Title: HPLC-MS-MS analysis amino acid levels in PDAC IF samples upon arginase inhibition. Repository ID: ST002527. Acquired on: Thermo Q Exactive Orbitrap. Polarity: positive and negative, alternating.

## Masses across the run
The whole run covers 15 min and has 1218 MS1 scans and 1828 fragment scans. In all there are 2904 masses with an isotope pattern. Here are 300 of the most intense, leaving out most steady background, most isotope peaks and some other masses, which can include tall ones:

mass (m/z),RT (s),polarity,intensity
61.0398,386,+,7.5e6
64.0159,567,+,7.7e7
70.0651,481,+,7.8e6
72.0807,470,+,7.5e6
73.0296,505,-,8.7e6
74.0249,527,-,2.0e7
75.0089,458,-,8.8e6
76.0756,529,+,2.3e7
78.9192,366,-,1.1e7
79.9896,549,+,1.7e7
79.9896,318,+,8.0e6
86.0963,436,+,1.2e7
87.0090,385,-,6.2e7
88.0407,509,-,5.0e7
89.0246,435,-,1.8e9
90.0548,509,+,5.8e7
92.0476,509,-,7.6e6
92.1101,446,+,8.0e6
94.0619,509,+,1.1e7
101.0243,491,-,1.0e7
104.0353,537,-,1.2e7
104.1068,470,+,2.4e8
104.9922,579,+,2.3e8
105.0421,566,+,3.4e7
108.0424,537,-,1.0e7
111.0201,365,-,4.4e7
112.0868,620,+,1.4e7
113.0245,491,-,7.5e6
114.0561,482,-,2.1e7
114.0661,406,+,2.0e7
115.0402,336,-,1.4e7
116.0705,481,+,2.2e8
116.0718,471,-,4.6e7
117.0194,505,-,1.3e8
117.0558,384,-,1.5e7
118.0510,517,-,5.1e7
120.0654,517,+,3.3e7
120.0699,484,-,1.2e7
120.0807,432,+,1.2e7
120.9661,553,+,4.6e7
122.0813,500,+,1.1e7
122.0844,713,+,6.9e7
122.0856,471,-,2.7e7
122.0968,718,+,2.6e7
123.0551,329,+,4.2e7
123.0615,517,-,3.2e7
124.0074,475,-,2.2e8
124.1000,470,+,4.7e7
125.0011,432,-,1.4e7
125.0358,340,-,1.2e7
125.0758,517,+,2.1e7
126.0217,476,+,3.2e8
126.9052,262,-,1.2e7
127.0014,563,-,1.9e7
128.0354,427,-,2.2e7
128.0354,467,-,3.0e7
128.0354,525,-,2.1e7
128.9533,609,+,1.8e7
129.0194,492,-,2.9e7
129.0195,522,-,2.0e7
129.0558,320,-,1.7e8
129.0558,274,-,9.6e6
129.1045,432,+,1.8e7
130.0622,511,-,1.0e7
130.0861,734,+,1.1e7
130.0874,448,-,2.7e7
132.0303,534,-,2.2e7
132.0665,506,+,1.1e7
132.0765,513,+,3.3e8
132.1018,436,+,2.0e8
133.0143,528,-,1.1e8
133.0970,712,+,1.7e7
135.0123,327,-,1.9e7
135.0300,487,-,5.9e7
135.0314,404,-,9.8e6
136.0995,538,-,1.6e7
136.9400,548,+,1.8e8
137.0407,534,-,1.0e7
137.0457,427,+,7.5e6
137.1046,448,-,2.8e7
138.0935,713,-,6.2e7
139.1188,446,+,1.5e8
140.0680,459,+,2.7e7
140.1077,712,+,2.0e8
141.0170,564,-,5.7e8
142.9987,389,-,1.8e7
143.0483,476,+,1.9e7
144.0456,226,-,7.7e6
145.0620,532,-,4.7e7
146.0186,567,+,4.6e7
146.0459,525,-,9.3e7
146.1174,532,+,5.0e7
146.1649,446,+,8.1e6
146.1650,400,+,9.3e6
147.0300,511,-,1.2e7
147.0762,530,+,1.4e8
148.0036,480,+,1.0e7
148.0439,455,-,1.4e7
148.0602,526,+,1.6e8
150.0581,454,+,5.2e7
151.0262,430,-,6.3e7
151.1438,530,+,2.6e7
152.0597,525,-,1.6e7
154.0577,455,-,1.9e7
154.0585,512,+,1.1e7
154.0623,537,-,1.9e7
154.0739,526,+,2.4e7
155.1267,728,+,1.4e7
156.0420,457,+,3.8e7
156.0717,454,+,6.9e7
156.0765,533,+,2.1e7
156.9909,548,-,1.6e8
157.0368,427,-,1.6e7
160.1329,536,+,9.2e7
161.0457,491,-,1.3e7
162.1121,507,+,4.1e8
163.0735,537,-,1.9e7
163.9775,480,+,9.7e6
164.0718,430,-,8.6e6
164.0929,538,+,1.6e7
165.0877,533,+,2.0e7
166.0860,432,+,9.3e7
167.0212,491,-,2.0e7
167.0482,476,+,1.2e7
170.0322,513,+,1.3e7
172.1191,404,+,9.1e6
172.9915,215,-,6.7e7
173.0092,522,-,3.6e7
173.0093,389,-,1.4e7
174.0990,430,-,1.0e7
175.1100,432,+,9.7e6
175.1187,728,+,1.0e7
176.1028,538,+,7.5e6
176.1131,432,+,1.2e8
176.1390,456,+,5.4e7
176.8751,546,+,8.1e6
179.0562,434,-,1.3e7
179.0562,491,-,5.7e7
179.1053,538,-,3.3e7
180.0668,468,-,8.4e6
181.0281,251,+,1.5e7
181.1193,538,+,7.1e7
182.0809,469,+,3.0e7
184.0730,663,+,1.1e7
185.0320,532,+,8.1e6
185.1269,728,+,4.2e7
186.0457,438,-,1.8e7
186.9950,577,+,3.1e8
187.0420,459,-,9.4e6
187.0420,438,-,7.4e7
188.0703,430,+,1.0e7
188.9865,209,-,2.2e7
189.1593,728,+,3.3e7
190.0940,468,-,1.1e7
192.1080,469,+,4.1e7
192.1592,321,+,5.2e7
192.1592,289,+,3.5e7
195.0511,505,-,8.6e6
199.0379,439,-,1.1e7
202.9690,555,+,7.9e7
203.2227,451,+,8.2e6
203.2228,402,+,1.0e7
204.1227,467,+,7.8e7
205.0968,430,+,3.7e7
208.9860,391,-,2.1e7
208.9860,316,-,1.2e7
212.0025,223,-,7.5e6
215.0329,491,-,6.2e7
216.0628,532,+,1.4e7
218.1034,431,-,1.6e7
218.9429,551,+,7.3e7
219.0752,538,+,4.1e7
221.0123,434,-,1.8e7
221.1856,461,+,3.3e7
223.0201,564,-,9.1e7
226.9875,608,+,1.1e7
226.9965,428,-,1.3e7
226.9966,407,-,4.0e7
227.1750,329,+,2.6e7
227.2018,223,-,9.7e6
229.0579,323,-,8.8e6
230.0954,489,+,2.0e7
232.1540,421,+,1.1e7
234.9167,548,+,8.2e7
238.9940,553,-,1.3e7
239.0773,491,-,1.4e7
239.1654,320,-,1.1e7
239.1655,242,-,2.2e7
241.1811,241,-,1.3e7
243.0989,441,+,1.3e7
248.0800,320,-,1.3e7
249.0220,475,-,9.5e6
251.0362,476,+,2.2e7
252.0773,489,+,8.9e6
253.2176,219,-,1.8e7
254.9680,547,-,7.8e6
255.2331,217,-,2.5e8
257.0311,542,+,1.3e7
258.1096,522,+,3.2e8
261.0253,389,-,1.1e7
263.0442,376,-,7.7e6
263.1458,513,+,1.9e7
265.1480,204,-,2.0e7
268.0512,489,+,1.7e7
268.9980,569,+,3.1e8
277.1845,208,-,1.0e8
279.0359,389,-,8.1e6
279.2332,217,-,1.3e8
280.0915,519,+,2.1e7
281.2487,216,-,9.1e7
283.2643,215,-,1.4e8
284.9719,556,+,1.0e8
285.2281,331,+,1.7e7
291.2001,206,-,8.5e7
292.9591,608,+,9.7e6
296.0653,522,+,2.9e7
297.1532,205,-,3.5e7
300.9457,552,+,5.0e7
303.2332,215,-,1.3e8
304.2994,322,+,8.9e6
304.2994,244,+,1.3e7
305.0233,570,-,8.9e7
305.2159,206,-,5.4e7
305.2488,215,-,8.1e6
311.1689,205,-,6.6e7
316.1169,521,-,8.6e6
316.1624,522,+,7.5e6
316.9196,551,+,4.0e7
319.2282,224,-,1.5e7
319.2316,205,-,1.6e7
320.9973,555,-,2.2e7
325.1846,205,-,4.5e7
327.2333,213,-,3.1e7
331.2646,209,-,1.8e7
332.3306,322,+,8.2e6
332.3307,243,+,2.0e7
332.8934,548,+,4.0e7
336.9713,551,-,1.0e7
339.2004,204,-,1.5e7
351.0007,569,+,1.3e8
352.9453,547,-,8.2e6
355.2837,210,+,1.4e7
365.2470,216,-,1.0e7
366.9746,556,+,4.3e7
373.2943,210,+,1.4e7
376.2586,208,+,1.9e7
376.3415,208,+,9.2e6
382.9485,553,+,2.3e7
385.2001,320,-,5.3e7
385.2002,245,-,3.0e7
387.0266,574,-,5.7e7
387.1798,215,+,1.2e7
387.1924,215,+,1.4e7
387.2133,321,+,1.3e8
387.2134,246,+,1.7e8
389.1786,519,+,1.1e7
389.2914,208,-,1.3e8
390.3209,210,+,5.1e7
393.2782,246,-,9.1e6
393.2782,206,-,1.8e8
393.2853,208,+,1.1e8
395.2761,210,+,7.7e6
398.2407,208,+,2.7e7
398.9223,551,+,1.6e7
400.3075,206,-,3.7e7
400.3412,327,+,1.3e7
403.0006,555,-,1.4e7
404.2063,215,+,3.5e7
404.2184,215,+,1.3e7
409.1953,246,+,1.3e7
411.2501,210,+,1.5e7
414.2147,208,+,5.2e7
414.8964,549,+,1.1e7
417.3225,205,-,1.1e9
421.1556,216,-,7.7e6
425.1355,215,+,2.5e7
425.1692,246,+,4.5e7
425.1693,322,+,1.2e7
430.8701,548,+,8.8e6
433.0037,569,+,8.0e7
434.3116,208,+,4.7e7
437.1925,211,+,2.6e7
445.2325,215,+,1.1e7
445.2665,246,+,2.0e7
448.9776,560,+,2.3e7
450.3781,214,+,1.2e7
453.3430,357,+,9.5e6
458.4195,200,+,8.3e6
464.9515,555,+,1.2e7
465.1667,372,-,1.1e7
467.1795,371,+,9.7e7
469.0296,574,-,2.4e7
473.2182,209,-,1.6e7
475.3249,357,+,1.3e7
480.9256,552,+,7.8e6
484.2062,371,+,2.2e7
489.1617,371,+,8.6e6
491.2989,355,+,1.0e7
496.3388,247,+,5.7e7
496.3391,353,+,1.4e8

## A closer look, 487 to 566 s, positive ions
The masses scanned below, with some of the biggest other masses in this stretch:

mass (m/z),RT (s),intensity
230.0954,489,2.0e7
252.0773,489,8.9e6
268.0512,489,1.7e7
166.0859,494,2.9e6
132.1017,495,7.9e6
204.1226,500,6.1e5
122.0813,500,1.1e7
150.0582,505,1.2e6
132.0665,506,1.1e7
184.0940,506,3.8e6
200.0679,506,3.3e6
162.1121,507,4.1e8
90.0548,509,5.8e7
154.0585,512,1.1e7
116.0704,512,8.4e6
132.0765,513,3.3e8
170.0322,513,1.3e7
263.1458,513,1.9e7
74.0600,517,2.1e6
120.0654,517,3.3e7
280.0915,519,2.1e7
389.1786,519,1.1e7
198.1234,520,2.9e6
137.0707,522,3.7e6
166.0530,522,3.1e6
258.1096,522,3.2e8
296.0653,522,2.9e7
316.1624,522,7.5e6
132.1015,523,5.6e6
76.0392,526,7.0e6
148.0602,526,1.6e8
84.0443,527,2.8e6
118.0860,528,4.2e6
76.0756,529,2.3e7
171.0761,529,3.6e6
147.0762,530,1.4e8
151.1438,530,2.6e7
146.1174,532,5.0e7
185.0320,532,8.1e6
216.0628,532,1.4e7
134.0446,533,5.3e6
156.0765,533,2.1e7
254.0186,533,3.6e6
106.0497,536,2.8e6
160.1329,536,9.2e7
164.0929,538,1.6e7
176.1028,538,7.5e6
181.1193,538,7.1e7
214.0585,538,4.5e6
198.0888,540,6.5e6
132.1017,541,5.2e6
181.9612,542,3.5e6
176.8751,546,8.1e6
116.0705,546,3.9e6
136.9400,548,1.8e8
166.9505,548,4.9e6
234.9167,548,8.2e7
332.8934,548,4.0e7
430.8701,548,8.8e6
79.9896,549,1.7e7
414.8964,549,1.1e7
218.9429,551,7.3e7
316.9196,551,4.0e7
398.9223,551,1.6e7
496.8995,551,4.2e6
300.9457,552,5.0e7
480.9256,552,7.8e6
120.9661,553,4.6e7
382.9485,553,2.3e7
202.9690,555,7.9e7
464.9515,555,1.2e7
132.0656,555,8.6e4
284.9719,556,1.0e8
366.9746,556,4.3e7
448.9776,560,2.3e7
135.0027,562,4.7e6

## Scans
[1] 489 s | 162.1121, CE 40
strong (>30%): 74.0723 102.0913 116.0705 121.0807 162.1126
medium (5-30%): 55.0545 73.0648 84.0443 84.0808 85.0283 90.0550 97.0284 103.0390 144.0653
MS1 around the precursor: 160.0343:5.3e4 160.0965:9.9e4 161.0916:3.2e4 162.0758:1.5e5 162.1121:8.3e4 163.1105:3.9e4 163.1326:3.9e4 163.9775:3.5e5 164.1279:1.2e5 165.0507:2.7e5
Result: Composition C7H16NO3+; not identified further. Estimated probability 0.99.
Peaks:
  55.0545 C4H7+
  73.0648 C4H9O+ (C3H7NO2 lost)
  84.0443 C4H6NO+
  84.0808 C5H10N+ (C2H6O3 lost)
  85.0283 C4H5O2+
  90.0550 C3H8NO2+ (C4H8O lost)
  102.0913 C5H12NO+ (C2H4O2 lost)
  103.0390 C4H7O3+ (C3H9N lost)
  116.0705 C5H10NO2+ (C2H6O lost)
  162.1126 C7H16NO3+ precursor
Ranked candidates for C7H16NO3 [M]+:
  Carnitine, C[N+](C)(C)CC(O)CC(=O)O (26%)
  (2-hydroxy-3-methoxy-3-oxopropyl)-trimethylazanium, COC(=O)C(O)C[N+](C)(C)C (6%)
  CC(=O)OC(O)C[N+](C)(C)C (in silico) (4%)
  none of these (64%)

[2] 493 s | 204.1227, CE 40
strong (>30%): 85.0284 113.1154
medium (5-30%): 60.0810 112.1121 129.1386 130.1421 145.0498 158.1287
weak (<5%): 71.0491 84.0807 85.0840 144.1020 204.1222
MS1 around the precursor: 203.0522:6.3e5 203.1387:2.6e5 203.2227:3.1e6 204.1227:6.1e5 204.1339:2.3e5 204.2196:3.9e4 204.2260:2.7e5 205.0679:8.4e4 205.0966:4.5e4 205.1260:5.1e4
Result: Composition C9H18NO4+; not identified further. Estimated probability 0.98.
Peaks:
  60.0810 C3H10N+
  84.0807 C5H10N+
  85.0284 C4H5O2+
  112.1121 C7H14N+ (C2H4O4 lost)
  145.0498 C6H9O4+ (C3H9N lost)
  204.1222 C9H18NO4+ precursor

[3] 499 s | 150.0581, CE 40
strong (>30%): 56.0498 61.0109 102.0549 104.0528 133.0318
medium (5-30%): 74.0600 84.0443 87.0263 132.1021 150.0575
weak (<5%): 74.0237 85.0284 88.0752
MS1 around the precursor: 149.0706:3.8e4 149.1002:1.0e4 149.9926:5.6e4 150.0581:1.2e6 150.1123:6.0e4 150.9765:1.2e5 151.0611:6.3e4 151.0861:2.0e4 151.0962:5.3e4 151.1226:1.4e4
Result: C5H11NO2S, seen as [M+H]+. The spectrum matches Methionine, CSCCC(N)C(=O)O (MSI level 2). No standard was run, so an isomer is possible. Belongs to Organic acids and derivatives > Carboxylic acids and derivatives.
Peaks:
  56.0498 C3H6N+ (C2H6O2S lost)
  61.0109 C2H5S+ (C3H7NO2 lost)
  74.0237 C2H4NO2+ (C3H8S lost)
  74.0600 C3H8NO+ (C2H4OS lost)
  84.0443 C4H6NO+
  85.0284 C4H5O2+
  87.0263 C4H7S+ (CH5NO2 lost)
  102.0549 C4H8NO2+ (CH4S lost)
  104.0528 C4H10NS+ (CH2O2 lost)
  133.0318 C5H9O2S+ (NH3 lost)
  150.0575 C5H12NO2S+ precursor

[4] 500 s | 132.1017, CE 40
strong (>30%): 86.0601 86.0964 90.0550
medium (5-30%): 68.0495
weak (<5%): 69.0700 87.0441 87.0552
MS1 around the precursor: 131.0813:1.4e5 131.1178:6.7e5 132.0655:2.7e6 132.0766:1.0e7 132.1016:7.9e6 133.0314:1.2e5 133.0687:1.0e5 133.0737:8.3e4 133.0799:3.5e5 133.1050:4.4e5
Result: Ion C6H14NO2+, likely [M+H]+ of C6H13NO2; structure open. Estimated probability 0.96. Likely class: Carboxylic acids and derivatives.
Peaks:
  68.0495 C4H6N+
  86.0601 C4H8NO+ (C2H6O lost)
  86.0964 C5H12N+ (CH2O2 lost)
  90.0550 C3H8NO2+ (C3H6 lost)
Ranked candidates for C6H13NO2 [M+H]+:
  Leucine, CC(C)CC(N)C(=O)O (27%)
  Isoleucine, CCC(C)C(N)C(=O)O (6%)
  none of these (67%)

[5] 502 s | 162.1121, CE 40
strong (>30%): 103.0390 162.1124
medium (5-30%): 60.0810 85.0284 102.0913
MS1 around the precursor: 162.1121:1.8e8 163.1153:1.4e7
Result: Composition C7H16NO3+; not identified further. Estimated probability 1.00.
Peaks:
  60.0810 C3H10N+
  85.0284 C4H5O2+
  102.0913 C5H12NO+ (C2H4O2 lost)
  103.0390 C4H7O3+ (C3H9N lost)
  162.1124 C7H16NO3+ precursor

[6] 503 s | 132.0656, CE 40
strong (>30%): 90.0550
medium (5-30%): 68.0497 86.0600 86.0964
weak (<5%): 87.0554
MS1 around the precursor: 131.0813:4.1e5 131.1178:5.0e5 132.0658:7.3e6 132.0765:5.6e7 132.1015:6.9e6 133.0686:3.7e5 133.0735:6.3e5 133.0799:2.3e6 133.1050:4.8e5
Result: Ion C5H10NO3+, likely [M+H]+ of C5H9NO3; structure open. Estimated probability 0.97. Likely class: Carboxylic acids and derivatives.
Peaks:
  68.0497 C4H6N+ (CH2O2 + H2O lost)
  86.0600 C4H8NO+ (CH2O2 lost)
  90.0550 C3H8NO2+ (C2H2O lost)
Ranked candidates for C5H9NO3 [M+H]+:
  N-acetylalanine, CC(=O)NC(C)C(=O)O (28%)
  none of these (72%)

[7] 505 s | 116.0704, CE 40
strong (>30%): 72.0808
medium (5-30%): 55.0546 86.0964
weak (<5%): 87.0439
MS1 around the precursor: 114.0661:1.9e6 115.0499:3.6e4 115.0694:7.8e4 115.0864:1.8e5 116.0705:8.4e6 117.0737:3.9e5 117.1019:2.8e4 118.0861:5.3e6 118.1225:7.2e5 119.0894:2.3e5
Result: Composition C5H10NO2+; not identified further. Estimated probability 1.00.
Peaks:
  55.0546 C4H7+ (CH3NO2 lost)
  72.0808 C4H10N+ (CO2 lost)

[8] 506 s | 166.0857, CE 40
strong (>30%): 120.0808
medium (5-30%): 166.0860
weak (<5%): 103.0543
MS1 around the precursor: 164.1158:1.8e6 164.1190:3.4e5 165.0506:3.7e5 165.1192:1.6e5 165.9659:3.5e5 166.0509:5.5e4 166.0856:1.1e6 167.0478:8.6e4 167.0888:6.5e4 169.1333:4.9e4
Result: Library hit: Phenylalanine; C9H11NO2; [M+H]+; NC(Cc1ccccc1)C(=O)O. (Carboxylic acids and derivatives).
Peaks:
  103.0543 C8H7+ (CH5NO2 lost)
  120.0808 C8H10N+ (CH2O2 lost)
  166.0860 C9H12NO2+ precursor

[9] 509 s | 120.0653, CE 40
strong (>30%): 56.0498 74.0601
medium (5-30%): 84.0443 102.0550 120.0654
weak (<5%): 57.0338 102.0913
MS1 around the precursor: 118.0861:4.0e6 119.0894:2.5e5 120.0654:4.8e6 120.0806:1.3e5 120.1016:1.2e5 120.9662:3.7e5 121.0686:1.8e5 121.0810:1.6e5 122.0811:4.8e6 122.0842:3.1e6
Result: Ion C4H10NO3+, likely [M+H]+ of C4H9NO3; structure open. Estimated probability 1.00. Likely class: Carboxylic acids and derivatives.
Peaks:
  56.0498 C3H6N+ (CH2O2 + H2O lost)
  74.0601 C3H8NO+ (CH2O2 lost)
  84.0443 C4H6NO+ (2 H2O lost)
  102.0550 C4H8NO2+ (H2O lost)
  120.0654 C4H10NO3+ precursor
Ranked candidates for C4H9NO3 [M+H]+:
  threonine, CC(O)C(N)C(=O)O (16%)
  none of these (84%)

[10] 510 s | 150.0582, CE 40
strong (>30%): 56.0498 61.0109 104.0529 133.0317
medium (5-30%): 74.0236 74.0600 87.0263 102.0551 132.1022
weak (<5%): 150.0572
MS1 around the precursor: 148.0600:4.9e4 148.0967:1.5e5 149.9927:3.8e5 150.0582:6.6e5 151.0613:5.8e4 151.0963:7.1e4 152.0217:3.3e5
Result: [M+H]+ of Methionine (C5H11NO2S); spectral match. CSCCC(N)C(=O)O. Class: Carboxylic acids and derivatives.
Peaks:
  56.0498 C3H6N+ (C2H6O2S lost)
  61.0109 C2H5S+ (C3H7NO2 lost)
  74.0236 C2H4NO2+ (C3H8S lost)
  74.0600 C3H8NO+ (C2H4OS lost)
  87.0263 C4H7S+ (CH5NO2 lost)
  102.0551 C4H8NO2+ (CH4S lost)
  104.0529 C4H10NS+ (CH2O2 lost)
  133.0317 C5H9O2S+ (NH3 lost)
  150.0572 C5H12NO2S+ precursor

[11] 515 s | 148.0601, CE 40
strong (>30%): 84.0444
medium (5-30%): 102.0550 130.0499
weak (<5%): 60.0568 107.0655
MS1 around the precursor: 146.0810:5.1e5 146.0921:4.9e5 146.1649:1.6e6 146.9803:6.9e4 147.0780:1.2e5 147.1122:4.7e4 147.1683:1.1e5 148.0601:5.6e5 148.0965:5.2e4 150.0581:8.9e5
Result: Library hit: glutamic acid; C5H9NO4; [M+H]+; NC(CCC(=O)O)C(=O)O. Compound class: Organic acids and derivatives / Carboxylic acids and derivatives.
Peaks:
  84.0444 C4H6NO+ (CH2O2 + H2O lost)
  102.0550 C4H8NO2+ (CH2O2 lost)
  130.0499 C5H8NO3+ (H2O lost)

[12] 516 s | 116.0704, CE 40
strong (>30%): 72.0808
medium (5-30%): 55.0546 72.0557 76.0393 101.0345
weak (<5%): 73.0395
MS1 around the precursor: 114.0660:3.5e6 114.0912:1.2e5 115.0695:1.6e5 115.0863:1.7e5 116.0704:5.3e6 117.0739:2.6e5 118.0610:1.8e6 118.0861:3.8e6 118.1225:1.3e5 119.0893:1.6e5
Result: Composition C5H10NO2+; not identified further. Estimated probability 1.00.
Peaks:
  55.0546 C4H7+ (CH3NO2 lost)
  72.0808 C4H10N+ (CO2 lost)
  76.0393 C2H6NO2+ (C3H4 lost)

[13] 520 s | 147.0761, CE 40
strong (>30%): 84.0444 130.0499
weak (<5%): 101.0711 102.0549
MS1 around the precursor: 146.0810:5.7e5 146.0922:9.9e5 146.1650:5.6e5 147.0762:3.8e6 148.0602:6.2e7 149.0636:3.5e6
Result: Glutamine, NC(=O)CCC(N)C(=O)O; C5H10N2O3, [M+H]+. No standard was run. Estimated probability 0.91. Likely class: Carboxylic acids and derivatives.
Peaks:
  84.0444 C4H6NO+ (CH5NO2 lost)
  101.0711 C4H9N2O+ (CH2O2 lost)
  102.0549 C4H8NO2+ (CH3NO lost)
  130.0499 C5H8NO3+ (NH3 lost)
Ranked candidates for C5H10N2O3 [M+H]+:
  Glutamine, NC(=O)CCC(N)C(=O)O (91%)
  none of these (9%)

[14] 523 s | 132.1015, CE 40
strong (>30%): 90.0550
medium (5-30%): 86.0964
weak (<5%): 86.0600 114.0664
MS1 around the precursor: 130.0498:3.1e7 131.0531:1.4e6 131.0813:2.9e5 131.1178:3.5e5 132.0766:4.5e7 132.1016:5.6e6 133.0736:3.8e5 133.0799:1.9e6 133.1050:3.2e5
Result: Ion C6H14NO2+, likely [M+H]+ of C6H13NO2; structure open. Estimated probability 0.98. Likely class: Carboxylic acids and derivatives.
Peaks:
  86.0964 C5H12N+ (CH2O2 lost)
  90.0550 C3H8NO2+ (C3H6 lost)
Ranked candidates for C6H13NO2 [M+H]+:
  2-(propan-2-ylamino)propanoic acid, CC(C)NC(C)C(=O)O (5%)
  Leucine, CC(C)CC(N)C(=O)O (5%)
  none of these (90%)

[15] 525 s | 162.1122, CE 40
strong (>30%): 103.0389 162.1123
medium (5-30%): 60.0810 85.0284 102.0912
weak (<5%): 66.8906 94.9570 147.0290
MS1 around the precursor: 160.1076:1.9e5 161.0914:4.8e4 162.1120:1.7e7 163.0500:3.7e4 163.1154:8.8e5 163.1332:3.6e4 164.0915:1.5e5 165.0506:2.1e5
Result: Composition C7H16NO3+; not identified further. Estimated probability 1.00.
Peaks:
  60.0810 C3H10N+
  85.0284 C4H5O2+
  102.0912 C5H12NO+ (C2H4O2 lost)
  103.0389 C4H7O3+ (C3H9N lost)
  162.1123 C7H16NO3+ precursor

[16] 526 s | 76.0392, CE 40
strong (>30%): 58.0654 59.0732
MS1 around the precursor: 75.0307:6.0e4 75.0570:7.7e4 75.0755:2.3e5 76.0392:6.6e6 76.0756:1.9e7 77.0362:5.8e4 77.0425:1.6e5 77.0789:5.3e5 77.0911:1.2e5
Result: Composition C2H6NO2+; not identified further. Much of the strong signal is not assigned to this ion. The spectrum may be mixed.

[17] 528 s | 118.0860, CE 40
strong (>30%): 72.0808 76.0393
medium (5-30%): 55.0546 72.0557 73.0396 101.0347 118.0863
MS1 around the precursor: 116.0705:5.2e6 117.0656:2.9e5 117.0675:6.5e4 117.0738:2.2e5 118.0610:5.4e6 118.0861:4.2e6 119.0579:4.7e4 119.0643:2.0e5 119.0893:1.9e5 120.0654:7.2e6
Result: Composition C5H12NO2+; not identified further. Estimated probability 1.00. Likely class: Carboxylic acids and derivatives.
Peaks:
  55.0546 C4H7+ (CH5NO2 lost)
  72.0808 C4H10N+ (CH2O2 lost)
  76.0393 C2H6NO2+ (C3H6 lost)
  118.0863 C5H12NO2+ precursor

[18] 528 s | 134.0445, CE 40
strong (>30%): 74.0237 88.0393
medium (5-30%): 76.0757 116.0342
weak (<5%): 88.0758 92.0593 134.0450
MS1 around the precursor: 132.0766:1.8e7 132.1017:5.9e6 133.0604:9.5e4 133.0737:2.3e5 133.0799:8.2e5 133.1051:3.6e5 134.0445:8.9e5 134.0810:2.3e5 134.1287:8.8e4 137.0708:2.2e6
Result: Neutral formula C4H7NO4 ([M+H]+); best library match Aspartic acid, SMILES NC(CC(=O)O)C(=O)O. Belongs to Carboxylic acids and derivatives.
Peaks:
  74.0237 C2H4NO2+ (C2H4O2 lost)
  88.0393 C3H6NO2+ (CH2O2 lost)
  116.0342 C4H6NO3+ (H2O lost)
  134.0450 C4H8NO4+ precursor

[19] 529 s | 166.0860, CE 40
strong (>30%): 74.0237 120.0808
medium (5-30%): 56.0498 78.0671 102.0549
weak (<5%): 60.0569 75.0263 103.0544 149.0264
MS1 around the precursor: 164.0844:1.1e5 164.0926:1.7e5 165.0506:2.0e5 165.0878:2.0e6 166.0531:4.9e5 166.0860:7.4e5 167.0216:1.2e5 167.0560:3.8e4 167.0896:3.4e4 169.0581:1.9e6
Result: Composition C9H12NO2+; not identified further. Estimated probability 1.00. Likely class: Carboxylic acids and derivatives.
Peaks:
  56.0498 C3H6N+
  74.0237 C2H4NO2+ (C7H8 lost)
  102.0549 C4H8NO2+ (C5H4 lost)
  103.0544 C8H7+ (CH5NO2 lost)
  120.0808 C8H10N+ (CH2O2 lost)

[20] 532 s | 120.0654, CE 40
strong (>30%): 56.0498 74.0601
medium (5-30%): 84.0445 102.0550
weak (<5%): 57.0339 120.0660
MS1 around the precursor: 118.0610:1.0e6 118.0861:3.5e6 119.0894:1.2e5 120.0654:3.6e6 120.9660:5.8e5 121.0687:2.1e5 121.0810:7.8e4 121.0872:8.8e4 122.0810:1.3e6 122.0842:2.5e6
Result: Ion C4H10NO3+, likely [M+H]+ of C4H9NO3; structure open. Estimated probability 1.00. Likely class: Carboxylic acids and derivatives.
Peaks:
  56.0498 C3H6N+ (CH2O2 + H2O lost)
  74.0601 C3H8NO+ (CH2O2 lost)
  84.0445 C4H6NO+ (2 H2O lost)
  102.0550 C4H8NO2+ (H2O lost)
  120.0660 C4H10NO3+ precursor
Ranked candidates for C4H9NO3 [M+H]+:
  threonine, CC(O)C(N)C(=O)O (16%)
  none of these (84%)

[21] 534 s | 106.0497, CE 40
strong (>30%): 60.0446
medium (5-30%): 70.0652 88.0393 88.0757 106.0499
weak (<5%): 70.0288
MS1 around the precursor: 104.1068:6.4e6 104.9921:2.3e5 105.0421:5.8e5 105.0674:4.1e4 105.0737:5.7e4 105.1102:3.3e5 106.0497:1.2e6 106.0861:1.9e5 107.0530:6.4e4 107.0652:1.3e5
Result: Likely SERINE, NC(CO)C(=O)O (C3H7NO3, [M+H]+). Estimated probability 0.85. Likely class: Carboxylic acids and derivatives.
Peaks:
  60.0446 C2H6NO+ (CH2O2 lost)
  88.0393 C3H6NO2+ (H2O lost)
  106.0499 C3H8NO3+ precursor
Ranked candidates for C3H7NO3 [M+H]+:
  SERINE, NC(CO)C(=O)O (85%)
  none of these (15%)

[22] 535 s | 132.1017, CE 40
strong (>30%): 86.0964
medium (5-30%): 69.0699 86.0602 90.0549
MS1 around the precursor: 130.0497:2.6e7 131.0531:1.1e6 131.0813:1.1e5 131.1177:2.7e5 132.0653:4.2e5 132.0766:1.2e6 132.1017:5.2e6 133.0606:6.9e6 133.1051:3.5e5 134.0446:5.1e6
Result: Ion C6H14NO2+, likely [M+H]+ of C6H13NO2; structure open. Estimated probability 0.97. Likely class: Carboxylic acids and derivatives.
Peaks:
  69.0699 C5H9+ (CH5NO2 lost)
  86.0602 C4H8NO+ (C2H6O lost)
  86.0964 C5H12N+ (CH2O2 lost)
  90.0549 C3H8NO2+ (C3H6 lost)
Ranked candidates for C6H13NO2 [M+H]+:
  Leucine, CC(C)CC(N)C(=O)O (30%)
  Isoleucine, CCC(C)C(N)C(=O)O (6%)
  none of these (64%)

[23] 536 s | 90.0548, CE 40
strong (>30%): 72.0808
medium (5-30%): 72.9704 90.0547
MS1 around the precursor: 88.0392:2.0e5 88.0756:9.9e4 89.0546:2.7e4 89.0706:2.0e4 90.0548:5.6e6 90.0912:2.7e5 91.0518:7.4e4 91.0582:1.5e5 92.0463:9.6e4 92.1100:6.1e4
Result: Tentative composition C3H8NO2+. This scan alone may not settle the call. Much of the strong signal is not assigned to this ion.

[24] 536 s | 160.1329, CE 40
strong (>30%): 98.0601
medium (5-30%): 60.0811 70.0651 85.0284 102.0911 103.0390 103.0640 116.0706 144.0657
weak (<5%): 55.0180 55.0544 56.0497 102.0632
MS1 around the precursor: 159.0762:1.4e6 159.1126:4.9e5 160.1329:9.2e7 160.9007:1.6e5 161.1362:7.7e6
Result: Composition C8H18NO2+; not identified further. Estimated probability 0.96.
Peaks:
  55.0180 C3H3O+
  60.0811 C3H10N+
  70.0651 C4H8N+ (C4H10O2 lost)
  85.0284 C4H5O2+
  98.0601 C5H8NO+
  102.0911 C5H12NO+ (C3H6O lost)
  116.0706 C5H10NO2+ (C3H8 lost)

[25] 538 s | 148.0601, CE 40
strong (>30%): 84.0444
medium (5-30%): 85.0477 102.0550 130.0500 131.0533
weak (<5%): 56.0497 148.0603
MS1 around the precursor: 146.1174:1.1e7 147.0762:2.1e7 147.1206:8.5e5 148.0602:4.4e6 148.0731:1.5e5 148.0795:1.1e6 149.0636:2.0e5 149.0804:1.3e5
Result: [M+H]+ of glutamic acid (C5H9NO4); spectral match. NC(CCC(=O)O)C(=O)O. Belongs to Organic acids and derivatives / Carboxylic acids and derivatives.
Peaks:
  56.0497 C3H6N+ (C2H4O4 lost)
  84.0444 C4H6NO+ (CH2O2 + H2O lost)
  102.0550 C4H8NO2+ (CH2O2 lost)
  130.0500 C5H8NO3+ (H2O lost)
  148.0603 C5H10NO4+ precursor

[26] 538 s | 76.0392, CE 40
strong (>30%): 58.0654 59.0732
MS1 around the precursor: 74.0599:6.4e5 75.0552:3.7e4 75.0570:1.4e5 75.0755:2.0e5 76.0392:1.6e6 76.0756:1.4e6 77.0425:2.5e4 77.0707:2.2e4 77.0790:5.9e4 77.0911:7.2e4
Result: Tentative composition C2H6NO2+. Much of the strong signal is not assigned to this ion.

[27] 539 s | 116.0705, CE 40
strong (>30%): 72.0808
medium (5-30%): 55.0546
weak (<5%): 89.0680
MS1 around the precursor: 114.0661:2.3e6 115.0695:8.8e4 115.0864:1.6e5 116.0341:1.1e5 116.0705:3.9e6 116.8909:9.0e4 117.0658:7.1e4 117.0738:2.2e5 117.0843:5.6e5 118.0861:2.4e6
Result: Composition C5H10NO2+; not identified further. Estimated probability 1.00.
Peaks:
  55.0546 C4H7+ (CH3NO2 lost)
  72.0808 C4H10N+ (CO2 lost)

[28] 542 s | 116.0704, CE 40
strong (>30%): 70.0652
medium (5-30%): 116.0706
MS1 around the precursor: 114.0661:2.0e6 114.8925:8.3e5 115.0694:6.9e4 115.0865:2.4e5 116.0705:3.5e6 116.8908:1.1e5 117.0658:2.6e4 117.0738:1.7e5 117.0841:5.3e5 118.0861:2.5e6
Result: Likely Proline, O=C(O)C1CCCN1 (C5H9NO2, [M+H]+). Estimated probability 0.73. Likely class: Carboxylic acids and derivatives. This scan alone may not settle the call.
Peaks:
  70.0652 C4H8N+ pyrrolinium (proline/pyrrolidine immonium)
  116.0706 C5H10NO2+ precursor
Ranked candidates for C5H9NO2 [M+H]+:
  Proline, O=C(O)C1CCCN1 (73%)
  none of these (27%)

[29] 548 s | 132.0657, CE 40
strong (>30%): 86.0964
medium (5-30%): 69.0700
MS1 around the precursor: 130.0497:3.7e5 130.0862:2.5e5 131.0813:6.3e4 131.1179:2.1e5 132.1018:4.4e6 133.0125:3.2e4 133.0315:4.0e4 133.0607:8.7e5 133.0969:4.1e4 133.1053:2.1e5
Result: Composition C5H10NO3+; not identified further. This scan alone may not settle the call. Much of the strong signal is not assigned to this ion. The spectrum may be mixed.

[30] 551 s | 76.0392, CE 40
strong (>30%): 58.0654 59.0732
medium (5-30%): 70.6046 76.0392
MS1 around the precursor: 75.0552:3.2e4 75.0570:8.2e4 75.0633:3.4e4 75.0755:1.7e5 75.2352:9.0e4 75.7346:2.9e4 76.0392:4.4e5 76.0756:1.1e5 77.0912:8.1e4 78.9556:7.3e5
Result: Composition C2H6NO2+; not identified further. Much of the strong signal is not assigned to this ion.

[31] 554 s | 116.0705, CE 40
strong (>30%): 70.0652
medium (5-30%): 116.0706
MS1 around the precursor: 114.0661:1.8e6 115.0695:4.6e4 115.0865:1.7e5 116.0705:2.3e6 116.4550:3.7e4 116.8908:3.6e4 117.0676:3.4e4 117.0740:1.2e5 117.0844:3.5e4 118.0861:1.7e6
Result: Ion C5H10NO2+, likely [M+H]+ of C5H9NO2; structure open. Estimated probability 0.75. Likely class: Carboxylic acids and derivatives. This scan alone may not settle the call.
Peaks:
  70.0652 C4H8N+ (CH2O2 lost)
  116.0706 C5H10NO2+ precursor
Ranked candidates for C5H9NO2 [M+H]+:
  Proline, O=C(O)C1CCCN1 (32%)
  none of these (68%)

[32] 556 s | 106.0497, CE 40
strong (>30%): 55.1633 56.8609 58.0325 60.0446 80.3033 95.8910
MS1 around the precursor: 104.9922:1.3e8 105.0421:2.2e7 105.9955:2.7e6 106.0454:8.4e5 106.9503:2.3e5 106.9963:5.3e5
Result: Ion C3H8NO3+, likely [M+H]+ of C3H7NO3; structure open. Much of the strong signal is not assigned to this ion. The spectrum may be mixed.

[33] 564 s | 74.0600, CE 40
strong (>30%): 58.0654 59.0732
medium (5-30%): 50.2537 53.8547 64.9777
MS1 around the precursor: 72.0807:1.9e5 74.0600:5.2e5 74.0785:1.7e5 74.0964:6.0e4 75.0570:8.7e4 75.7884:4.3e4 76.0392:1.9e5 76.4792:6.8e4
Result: This mass peaks at the same time as that of scan 9, which has this ion among its fragments, so it may be a piece formed before the scan. Going by this scan only: Composition C3H8NO+; not identified further. Much of the strong signal is not assigned to this ion.

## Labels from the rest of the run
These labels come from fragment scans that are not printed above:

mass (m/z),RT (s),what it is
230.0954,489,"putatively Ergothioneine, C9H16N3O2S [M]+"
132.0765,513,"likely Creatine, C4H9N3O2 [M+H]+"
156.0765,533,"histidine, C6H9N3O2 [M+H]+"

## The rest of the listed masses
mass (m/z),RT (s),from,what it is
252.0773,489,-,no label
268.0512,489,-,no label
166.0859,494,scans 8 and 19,"putatively Phenylalanine, C9H11NO2 [M+H]+"
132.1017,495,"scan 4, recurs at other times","probably C6H13NO2 [M+H]+ (perhaps background, or a peak's tail)"
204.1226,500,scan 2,C9H18NO4+
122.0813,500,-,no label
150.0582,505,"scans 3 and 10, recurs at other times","putatively Methionine, C5H11NO2S [M+H]+ (perhaps background, or a peak's tail)"
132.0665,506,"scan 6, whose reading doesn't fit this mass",no label
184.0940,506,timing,probably [M+Na]+ of the molecule that gives 162.1121 (C7H15NO3)
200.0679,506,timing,probably [M+K]+ of the molecule that gives 162.1121 (C7H15NO3)
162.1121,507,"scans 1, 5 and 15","C7H16NO3+, which with 184.0940 and 200.0679 fits [M+H]+ of C7H15NO3"
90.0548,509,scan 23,tentatively C3H8NO2+ (the spectrum may be mixed)
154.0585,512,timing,probably [M+Na]+ of the molecule that gives 132.0765 (likely Creatine)
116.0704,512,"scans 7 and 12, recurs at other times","C5H10NO2+ (perhaps background, or a peak's tail)"
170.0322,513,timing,probably [M+K]+ of the molecule that gives 132.0765 (likely Creatine)
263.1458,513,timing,probably [2M+H]+ of the molecule that gives 132.0765 (likely Creatine)
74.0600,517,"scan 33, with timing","C3H8NO+, probably an in-source fragment of the molecule that gives 120.0654 (C4H9NO3)"
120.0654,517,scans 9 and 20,probably C4H9NO3 [M+H]+
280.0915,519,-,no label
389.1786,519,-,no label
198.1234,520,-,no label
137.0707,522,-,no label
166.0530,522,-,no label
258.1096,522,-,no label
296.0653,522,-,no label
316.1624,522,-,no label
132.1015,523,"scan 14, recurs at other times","probably C6H13NO2 [M+H]+ (perhaps background, or a peak's tail)"
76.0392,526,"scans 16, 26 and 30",probably C2H6NO2+ (the spectrum may be mixed)
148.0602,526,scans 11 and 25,"putatively glutamic acid, C5H9NO4 [M+H]+"
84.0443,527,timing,probably an in-source fragment of the molecule that gives 148.0602 (putatively glutamic acid)
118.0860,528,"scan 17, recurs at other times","C5H12NO2+ (perhaps background, or a peak's tail)"
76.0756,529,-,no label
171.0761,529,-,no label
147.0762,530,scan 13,"Glutamine, C5H10N2O3 [M+H]+"
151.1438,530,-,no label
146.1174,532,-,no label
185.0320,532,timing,probably [M+K]+ of the molecule that gives 147.0762 (Glutamine)
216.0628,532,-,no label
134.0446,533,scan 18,"putatively Aspartic acid, C4H7NO4 [M+H]+"
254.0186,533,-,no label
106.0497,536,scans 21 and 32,"likely SERINE, C3H7NO3 [M+H]+"
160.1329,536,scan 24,C8H18NO2+
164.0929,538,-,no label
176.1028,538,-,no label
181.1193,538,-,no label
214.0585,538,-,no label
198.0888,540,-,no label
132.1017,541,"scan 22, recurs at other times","probably C6H13NO2 [M+H]+ (perhaps background, or a peak's tail)"
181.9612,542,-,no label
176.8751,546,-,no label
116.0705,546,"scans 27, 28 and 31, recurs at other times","likely Proline, C5H9NO2 [M+H]+ (perhaps background, or a peak's tail)"
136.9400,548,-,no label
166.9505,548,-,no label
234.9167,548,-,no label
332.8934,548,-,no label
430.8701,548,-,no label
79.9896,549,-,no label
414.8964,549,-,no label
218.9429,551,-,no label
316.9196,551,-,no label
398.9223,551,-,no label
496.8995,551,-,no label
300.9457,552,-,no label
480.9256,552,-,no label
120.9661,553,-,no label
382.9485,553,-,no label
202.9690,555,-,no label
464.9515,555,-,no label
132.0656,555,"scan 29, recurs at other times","probably C5H10NO3+ (the spectrum may be mixed) (perhaps background, or a peak's tail)"
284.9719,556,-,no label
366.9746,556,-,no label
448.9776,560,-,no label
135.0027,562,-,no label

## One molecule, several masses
- At 507 s, 3 masses probably come from one molecule, C7H15NO3: 162.1121 [M+H]+, 184.0940 [M+Na]+ and 200.0679 [M+K]+.
- At 513 s, 4 masses probably come from one molecule, likely Creatine (C4H9N3O2): 132.0765 [M+H]+, 154.0585 [M+Na]+, 170.0322 [M+K]+ and 263.1458 [2M+H]+.
- At 517 s, 2 masses probably come from one molecule, C4H9NO3: 120.0654 [M+H]+ and 74.0600 fragment.
- At 526 s, 2 masses probably come from one molecule, putatively glutamic acid (C5H9NO4): 148.0602 [M+H]+ and 84.0443 fragment.
- At 530 s, 2 masses probably come from one molecule, Glutamine (C5H10N2O3): 147.0762 [M+H]+ and 185.0320 [M+K]+.